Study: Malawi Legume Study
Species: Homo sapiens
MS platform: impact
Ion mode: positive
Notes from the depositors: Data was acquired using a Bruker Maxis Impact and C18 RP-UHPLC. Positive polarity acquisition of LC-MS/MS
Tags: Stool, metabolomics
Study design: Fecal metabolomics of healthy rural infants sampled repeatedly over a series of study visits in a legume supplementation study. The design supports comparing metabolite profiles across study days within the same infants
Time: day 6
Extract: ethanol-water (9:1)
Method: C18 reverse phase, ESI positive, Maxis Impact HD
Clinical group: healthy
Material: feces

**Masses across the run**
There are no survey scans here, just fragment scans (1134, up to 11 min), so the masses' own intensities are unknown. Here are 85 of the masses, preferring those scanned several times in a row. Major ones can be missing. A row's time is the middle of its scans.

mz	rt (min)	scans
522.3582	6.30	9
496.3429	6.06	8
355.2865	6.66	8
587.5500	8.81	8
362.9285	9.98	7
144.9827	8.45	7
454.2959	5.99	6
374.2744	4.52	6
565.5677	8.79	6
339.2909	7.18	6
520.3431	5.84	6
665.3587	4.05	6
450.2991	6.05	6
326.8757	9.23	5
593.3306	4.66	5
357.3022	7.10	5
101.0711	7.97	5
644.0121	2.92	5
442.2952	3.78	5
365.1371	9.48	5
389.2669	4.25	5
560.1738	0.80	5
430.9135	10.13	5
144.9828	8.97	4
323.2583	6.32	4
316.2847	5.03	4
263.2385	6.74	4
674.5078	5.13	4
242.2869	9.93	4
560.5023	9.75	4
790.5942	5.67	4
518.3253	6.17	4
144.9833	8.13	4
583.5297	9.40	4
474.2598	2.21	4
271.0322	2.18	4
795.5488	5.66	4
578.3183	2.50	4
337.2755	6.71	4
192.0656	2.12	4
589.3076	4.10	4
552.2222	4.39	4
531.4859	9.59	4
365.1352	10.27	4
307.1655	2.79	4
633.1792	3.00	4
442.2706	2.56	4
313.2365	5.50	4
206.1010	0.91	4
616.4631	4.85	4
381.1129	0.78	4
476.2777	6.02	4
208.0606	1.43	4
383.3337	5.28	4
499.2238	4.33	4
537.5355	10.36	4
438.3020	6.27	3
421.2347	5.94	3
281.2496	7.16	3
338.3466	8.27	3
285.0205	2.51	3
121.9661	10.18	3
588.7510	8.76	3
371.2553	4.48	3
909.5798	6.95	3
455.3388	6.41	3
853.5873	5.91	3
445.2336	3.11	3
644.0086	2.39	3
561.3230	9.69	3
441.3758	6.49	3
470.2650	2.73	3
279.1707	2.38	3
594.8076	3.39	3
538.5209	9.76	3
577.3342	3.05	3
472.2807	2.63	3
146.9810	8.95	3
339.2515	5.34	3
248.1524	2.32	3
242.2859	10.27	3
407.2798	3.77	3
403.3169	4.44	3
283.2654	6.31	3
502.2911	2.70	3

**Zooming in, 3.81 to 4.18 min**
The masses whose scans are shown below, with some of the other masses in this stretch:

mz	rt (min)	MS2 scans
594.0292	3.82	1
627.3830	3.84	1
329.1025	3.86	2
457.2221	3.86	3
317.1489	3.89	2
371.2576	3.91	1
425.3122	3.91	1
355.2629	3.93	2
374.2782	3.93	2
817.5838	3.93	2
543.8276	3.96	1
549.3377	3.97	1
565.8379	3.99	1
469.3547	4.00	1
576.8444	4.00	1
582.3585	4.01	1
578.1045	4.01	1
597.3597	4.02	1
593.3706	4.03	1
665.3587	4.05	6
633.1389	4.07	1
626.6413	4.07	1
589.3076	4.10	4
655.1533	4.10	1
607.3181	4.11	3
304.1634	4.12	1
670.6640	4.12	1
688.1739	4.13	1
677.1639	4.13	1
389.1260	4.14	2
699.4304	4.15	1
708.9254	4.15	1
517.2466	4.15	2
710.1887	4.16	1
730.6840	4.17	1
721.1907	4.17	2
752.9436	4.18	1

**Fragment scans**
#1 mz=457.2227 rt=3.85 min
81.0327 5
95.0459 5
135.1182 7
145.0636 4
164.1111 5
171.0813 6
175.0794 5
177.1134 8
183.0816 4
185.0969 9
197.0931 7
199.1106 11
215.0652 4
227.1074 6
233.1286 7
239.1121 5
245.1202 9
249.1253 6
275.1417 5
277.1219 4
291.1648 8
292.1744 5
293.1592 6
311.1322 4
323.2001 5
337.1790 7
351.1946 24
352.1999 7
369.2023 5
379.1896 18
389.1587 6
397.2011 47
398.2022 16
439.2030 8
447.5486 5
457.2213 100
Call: Tentative composition C26H33O7+.
Chance of each structure for C26H32O7 [M+H]+:
- Berkeleydione, C=C1C2(C)CC3C(C)=C4CC(=O)OC(C)(C)C4=CCC3(C)C1(C(=O)OC)C(=O)C(C)(O)C2=O, p=44%
- other, p=56%
Peaks:
- 457.2213: C26H33O7+ precursor
- 397.2011: C24H29O5+ loss of C2H4O2
- 389.1587: C21H25O7+ loss of C5H8
- 379.1896: C24H27O4+ loss of C2H6O3
- 369.2023: C23H29O4+ loss of C3H4O3
- 351.1946: C23H27O3+
- 337.1790: C22H25O3+
- 323.2001: C22H27O2+
- 293.1592: C13H25O7+
- 277.1219: C19H17O2+
- 275.1417: C20H19O+
- 249.1253: C18H17O+
- 245.1202: C15H17O3+
- 239.1121: C9H19O7+
- 227.1074: C15H15O2+
- 199.1106: C14H15O+
- 185.0969: C13H13O+
- 183.0816: C13H11O+
- 171.0813: C12H11O+
- 145.0636: C10H9O+
- 135.1182: C10H15+
- 81.0327: C5H5O+

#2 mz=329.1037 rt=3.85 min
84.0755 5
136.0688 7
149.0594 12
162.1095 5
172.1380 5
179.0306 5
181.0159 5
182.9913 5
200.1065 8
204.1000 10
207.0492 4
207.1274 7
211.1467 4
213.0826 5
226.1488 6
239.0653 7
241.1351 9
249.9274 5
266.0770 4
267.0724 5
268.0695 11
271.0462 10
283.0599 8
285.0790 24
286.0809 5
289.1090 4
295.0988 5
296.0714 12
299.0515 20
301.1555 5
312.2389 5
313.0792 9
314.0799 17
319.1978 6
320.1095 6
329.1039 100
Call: Tentative composition C18H17O6+. This scan alone may not settle the call.

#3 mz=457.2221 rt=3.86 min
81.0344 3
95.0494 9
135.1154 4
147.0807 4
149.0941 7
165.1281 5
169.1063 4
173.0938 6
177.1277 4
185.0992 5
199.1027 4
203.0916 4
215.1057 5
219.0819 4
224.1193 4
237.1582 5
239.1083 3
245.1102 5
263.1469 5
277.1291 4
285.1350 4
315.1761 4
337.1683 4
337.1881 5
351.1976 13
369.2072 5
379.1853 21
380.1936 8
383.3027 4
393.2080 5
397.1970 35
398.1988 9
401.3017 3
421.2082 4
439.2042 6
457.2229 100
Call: Tentative composition C26H33O7+. This scan alone may not settle the call.
Peaks:
- 457.2229: C26H33O7+ precursor
- 397.1970: C24H29O5+ loss of C2H4O2
- 393.2080: C25H29O4+ loss of CH2O2 + H2O
- 369.2072: C23H29O4+ loss of C3H4O3
- 351.1976: C23H27O3+
- 337.1683: C18H25O6+
- 315.1761: C23H23O+
- 285.1350: C14H21O6+
- 277.1291: C12H21O7+
- 263.1469: C12H23O6+
- 239.1083: C16H15O2+
- 219.0819: C16H11O+
- 215.1057: C14H15O2+
- 203.0916: C9H15O5+
- 177.1277: C12H17O+
- 165.1281: C11H17O+
- 147.0807: C10H11O+
- 135.1154: C10H15+
- 95.0494: C6H7O+
- 81.0344: C5H5O+

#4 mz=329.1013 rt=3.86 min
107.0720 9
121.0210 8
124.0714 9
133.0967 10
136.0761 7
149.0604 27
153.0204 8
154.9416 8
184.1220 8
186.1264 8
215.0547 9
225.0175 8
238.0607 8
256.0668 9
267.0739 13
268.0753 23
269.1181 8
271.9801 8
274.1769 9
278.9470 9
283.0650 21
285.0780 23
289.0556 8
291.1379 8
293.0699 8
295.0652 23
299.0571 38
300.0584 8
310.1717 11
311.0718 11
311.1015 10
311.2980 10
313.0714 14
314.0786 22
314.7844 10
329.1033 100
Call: Tentative composition C18H17O6+.

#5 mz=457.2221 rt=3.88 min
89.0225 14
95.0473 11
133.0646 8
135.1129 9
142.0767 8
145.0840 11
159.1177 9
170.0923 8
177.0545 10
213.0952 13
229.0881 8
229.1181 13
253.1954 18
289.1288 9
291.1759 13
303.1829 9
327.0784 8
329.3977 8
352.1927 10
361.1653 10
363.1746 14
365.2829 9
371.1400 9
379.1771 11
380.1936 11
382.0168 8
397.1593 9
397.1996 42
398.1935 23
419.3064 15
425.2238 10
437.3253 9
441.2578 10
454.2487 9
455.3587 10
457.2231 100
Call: Tentative composition C26H33O7+. This scan alone may not settle the call.

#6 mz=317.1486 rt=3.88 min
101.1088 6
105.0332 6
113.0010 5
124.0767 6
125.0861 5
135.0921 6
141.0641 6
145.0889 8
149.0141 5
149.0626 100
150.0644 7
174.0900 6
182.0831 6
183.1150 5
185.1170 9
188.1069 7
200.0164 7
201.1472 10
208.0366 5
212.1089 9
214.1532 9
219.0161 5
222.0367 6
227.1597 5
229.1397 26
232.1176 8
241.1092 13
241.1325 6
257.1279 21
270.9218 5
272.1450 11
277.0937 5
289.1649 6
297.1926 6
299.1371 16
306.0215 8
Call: Tentative composition C17H21N2O4+. This scan alone may not settle the call. Some main peaks are unassigned, so the spectrum may be mixed.

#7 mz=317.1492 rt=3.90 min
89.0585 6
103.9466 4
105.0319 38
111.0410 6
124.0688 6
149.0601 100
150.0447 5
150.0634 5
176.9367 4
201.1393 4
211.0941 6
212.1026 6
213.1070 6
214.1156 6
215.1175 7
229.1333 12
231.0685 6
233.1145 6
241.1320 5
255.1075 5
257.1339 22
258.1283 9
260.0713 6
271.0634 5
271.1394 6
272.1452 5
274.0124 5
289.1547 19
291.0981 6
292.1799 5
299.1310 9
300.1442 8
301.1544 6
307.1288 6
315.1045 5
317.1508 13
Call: Tentative composition C17H21N2O4+. This scan alone may not settle the call.
Peaks:
- 317.1508: C17H21N2O4+ precursor
- 289.1547: C16H21N2O3+ loss of CO
- 241.1320: C15H17N2O+ loss of C2H4O3
- 233.1145: C14H17O3+ loss of C3H4N2O
- 229.1333: C14H17N2O+ loss of C3H4O3
- 215.1175: C13H15N2O+
- 211.0941: C11H15O4+
- 201.1393: C13H17N2+
- 149.0601: C9H9O2+
- 105.0319: C7H5O+

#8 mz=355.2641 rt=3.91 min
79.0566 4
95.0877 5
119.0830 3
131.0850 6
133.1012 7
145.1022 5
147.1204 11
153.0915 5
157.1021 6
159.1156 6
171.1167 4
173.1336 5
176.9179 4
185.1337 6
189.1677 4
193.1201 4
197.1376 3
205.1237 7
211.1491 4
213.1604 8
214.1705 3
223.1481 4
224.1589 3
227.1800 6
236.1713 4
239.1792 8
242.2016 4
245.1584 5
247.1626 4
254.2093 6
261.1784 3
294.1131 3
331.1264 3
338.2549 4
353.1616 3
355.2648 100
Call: Tentative composition C24H35O2+.

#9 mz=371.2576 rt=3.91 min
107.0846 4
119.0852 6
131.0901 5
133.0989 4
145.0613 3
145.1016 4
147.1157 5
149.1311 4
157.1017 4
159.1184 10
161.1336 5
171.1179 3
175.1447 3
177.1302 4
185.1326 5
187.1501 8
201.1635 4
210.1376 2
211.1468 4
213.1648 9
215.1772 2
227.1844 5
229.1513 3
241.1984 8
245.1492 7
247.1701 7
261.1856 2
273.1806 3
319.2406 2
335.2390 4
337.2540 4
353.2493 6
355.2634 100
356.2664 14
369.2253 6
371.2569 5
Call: Ion C24H35O3+, likely [M+H-2H2O]+ of C24H38O5; structure open.

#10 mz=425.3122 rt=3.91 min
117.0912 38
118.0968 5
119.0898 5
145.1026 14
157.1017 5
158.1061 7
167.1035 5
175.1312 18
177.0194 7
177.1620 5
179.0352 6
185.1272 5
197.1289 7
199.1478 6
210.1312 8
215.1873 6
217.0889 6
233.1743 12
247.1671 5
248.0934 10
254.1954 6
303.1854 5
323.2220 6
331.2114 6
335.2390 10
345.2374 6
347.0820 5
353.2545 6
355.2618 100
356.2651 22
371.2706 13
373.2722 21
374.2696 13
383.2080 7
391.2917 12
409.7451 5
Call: Tentative composition C21H45O8+. This scan alone may not settle the call. Some main peaks are unassigned, so the spectrum may be mixed.

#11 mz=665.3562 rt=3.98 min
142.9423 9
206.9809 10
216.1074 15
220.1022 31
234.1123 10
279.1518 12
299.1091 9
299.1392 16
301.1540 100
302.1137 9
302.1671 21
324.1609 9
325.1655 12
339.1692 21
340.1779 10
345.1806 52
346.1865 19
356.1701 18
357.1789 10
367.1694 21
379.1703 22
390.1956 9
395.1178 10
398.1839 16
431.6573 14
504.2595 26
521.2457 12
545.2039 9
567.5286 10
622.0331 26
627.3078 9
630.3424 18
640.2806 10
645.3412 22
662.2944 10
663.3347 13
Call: [M+H]+ of C37H44N8O4; probably Fenebrutinib, CC1CN(C2COC2)CCN1c1ccc(Nc2cc(-c3ccnc(N4CCn5c(cc6c5CC(C)(C)C6)C4=O)c3CO)cn(C)c2=O)nc1 or a near isomer. This scan alone may not settle the call.
Chance of each structure for C37H44N8O4 [M+H]+:
- Fenebrutinib, CC1CN(C2COC2)CCN1c1ccc(Nc2cc(-c3ccnc(N4CCn5c(cc6c5CC(C)(C)C6)C4=O)c3CO)cn(C)c2=O)nc1, p=40%
- other, p=60%
Peaks:
- 356.1701: C18H22N5O3+
- 324.1609: C20H22NO3+
- 302.1671: C20H20N3+
- 299.1091: C21H15O2+

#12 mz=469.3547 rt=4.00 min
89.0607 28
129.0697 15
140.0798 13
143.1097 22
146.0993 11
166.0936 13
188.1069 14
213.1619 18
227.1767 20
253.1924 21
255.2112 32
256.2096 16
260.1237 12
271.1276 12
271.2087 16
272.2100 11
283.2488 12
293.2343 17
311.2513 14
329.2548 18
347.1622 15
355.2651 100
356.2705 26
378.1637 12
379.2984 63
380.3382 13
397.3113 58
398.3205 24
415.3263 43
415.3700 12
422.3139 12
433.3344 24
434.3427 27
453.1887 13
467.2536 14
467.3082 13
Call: The ion is C27H49O6+. This scan alone may not settle the call.
Chance of each structure for C27H48O6 [M+H]+:
- Scymnol, CC(CCC(O)C(CO)CO)C1CCC2C3C(O)CC4CC(O)CCC4(C)C3CC(O)C12C, p=11%
- CC(CCC(O)C(C)(O)CO)C1CCC2C3C(O)CC4CC(O)CCC4(C)C3CC(O)C12C, p=9%
- CC(O)(CO)CCCC(CO)C1CCC2C3C(O)CC4CC(O)CCC4(C)C3CC(O)C12C (in silico), p=3%
- other, p=77%
Peaks:
- 433.3344: C27H45O4+ loss of 2 H2O
- 397.3113: C27H41O2+
- 379.2984: C27H39O+
- 355.2651: C24H35O2+
- 293.2343: C15H33O5+
- 255.2112: C19H27+
- 253.1924: C19H25+
- 213.1619: C16H21+
- 129.0697: C10H9+

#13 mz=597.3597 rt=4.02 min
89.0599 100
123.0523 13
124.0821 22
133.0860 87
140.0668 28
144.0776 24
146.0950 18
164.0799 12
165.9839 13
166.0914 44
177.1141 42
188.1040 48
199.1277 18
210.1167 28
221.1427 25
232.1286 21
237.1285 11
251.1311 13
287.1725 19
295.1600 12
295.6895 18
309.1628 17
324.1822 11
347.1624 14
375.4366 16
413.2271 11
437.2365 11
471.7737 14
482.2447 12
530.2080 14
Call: Tentative composition C32H53O10+. This scan alone may not settle the call.
Peaks:
- 437.2365: C20H37O10+
- 309.1628: C24H21+
- 237.1285: C17H17O+
- 177.1141: C8H17O4+
- 133.0860: C6H13O3+
- 89.0599: C4H9O2+

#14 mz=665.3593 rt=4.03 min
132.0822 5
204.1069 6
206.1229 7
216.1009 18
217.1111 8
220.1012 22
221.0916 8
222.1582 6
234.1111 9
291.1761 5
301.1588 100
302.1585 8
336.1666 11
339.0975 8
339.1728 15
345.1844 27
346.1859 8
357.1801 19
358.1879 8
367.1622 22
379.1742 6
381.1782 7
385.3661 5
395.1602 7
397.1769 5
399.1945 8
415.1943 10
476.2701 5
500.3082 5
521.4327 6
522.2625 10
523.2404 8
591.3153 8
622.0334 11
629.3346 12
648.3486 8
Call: [M+H]+ of C37H44N8O4; probably Fenebrutinib, CC1CN(C2COC2)CCN1c1ccc(Nc2cc(-c3ccnc(N4CCn5c(cc6c5CC(C)(C)C6)C4=O)c3CO)cn(C)c2=O)nc1 or a near isomer. This scan alone may not settle the call.
Chance of each structure for C37H44N8O4 [M+H]+:
- Fenebrutinib, CC1CN(C2COC2)CCN1c1ccc(Nc2cc(-c3ccnc(N4CCn5c(cc6c5CC(C)(C)C6)C4=O)c3CO)cn(C)c2=O)nc1, p=40%
- other, p=60%
Peaks:
- 629.3346: C37H41N8O2+ loss of 2 H2O
- 591.3153: C34H39N8O2+ loss of C3H6O2
- 379.1742: C21H23N4O3+
- 336.1666: C15H22N5O4+
- 132.0822: C9H10N+

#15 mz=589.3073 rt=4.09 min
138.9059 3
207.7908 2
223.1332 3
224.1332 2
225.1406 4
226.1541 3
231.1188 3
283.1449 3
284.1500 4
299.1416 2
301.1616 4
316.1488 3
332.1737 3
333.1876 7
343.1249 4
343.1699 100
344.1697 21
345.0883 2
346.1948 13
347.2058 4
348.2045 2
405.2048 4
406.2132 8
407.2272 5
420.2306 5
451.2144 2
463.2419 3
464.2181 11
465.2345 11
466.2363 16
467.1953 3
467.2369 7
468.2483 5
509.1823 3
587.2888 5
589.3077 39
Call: Tentatively C=CC1=C(C)C(CC2=NC(=Cc3[nH]c(CC4NC(=O)C(C)=C4CC)c(C)c3CCC(=O)O)C(CCC(=O)O)=C2C)NC1=O (C33H40N4O6, [M+H]+).
Chance of each structure for C33H40N4O6 [M+H]+:
- C=CC1=C(C)C(CC2=NC(=Cc3[nH]c(CC4NC(=O)C(C)=C4CC)c(C)c3CCC(=O)O)C(CCC(=O)O)=C2C)NC1=O, p=68%
- other, p=32%
Peaks:
- 589.3077: C33H41N4O6+ precursor
- 465.2345: C27H33N2O5+
- 343.1699: C24H23O2+
- 343.1249: C18H19N2O5+
- 333.1876: C23H25O2+

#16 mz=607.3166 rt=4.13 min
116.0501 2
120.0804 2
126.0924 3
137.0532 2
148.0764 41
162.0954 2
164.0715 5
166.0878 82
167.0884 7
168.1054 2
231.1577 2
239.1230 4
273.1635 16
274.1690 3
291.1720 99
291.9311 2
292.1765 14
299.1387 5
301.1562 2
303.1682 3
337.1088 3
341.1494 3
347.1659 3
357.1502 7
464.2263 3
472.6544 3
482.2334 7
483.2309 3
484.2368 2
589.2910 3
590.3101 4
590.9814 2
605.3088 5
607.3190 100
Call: Tentative composition C33H43N4O7+. This scan alone may not settle the call.
Peaks:
- 607.3190: C33H43N4O7+ precursor
- 357.1502: C24H21O3+
- 299.1387: C17H19N2O3+
- 273.1635: C21H21+
- 166.0878: C9H12NO2+
- 164.0715: C9H10NO2+
- 148.0764: C9H10NO+

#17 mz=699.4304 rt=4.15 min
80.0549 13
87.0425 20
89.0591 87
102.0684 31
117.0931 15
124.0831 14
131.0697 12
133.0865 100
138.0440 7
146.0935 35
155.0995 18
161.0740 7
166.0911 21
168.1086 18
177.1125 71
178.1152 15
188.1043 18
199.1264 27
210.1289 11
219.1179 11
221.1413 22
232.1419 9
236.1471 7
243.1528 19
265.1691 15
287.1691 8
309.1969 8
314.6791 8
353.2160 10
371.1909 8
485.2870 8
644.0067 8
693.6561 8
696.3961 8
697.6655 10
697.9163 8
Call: Tentative composition C37H63O12+. Another ion of the same compound would help confirm this.
Peaks:
- 371.1909: C15H31O10+
- 353.2160: C16H33O8+
- 219.1179: C17H15+
- 177.1125: C8H17O4+
- 133.0865: C6H13O3+
- 131.0697: C6H11O3+
- 89.0591: C4H9O2+
- 87.0425: C4H7O2+

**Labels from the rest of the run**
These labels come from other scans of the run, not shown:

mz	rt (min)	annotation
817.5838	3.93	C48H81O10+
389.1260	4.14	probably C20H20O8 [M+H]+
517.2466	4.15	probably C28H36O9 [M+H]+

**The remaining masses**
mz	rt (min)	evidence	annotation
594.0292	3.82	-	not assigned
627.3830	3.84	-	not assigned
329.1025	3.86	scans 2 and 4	tentatively C18H17O6+
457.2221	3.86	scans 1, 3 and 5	tentatively C26H33O7+
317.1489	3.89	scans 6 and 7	tentatively C17H21N2O4+ (the spectrum may be mixed)
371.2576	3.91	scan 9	probably C24H38O5 [M+H-2H2O]+
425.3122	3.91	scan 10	tentatively C21H45O8+ (the spectrum may be mixed)
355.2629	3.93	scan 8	tentatively C24H35O2+
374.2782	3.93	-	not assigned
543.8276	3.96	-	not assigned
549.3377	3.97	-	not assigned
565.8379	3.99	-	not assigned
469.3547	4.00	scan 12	probably C27H49O6+
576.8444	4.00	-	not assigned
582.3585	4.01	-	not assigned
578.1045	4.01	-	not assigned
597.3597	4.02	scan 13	tentatively C32H53O10+
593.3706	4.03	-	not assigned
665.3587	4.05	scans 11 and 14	likely Fenebrutinib or an isomer, C37H44N8O4 [M+H]+
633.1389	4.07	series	likely an ethoxylated polymer, one of a series 44.026 Da apart in neutral mass
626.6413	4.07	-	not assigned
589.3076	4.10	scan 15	tentatively C=CC1=C(C)C(CC2=NC(=Cc3[nH]c(CC4NC(=O)C(C)=C4CC)c(C)c3CCC(=O)O)C(CCC(=O)O)=C2C)NC1=O, C33H40N4O6 [M+H]+
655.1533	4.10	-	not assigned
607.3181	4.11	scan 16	tentatively C33H43N4O7+
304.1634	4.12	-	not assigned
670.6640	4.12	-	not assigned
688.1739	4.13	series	likely an ethoxylated polymer, one of a series 44.026 Da apart in neutral mass
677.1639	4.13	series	likely an ethoxylated polymer, one of a series 44.026 Da apart in neutral mass
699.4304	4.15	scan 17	tentatively C37H63O12+
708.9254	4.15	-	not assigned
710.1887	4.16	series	likely an ethoxylated polymer, one of a series 44.026 Da apart in neutral mass
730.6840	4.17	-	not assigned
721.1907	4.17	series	likely an ethoxylated polymer, one of a series 44.026 Da apart in neutral mass
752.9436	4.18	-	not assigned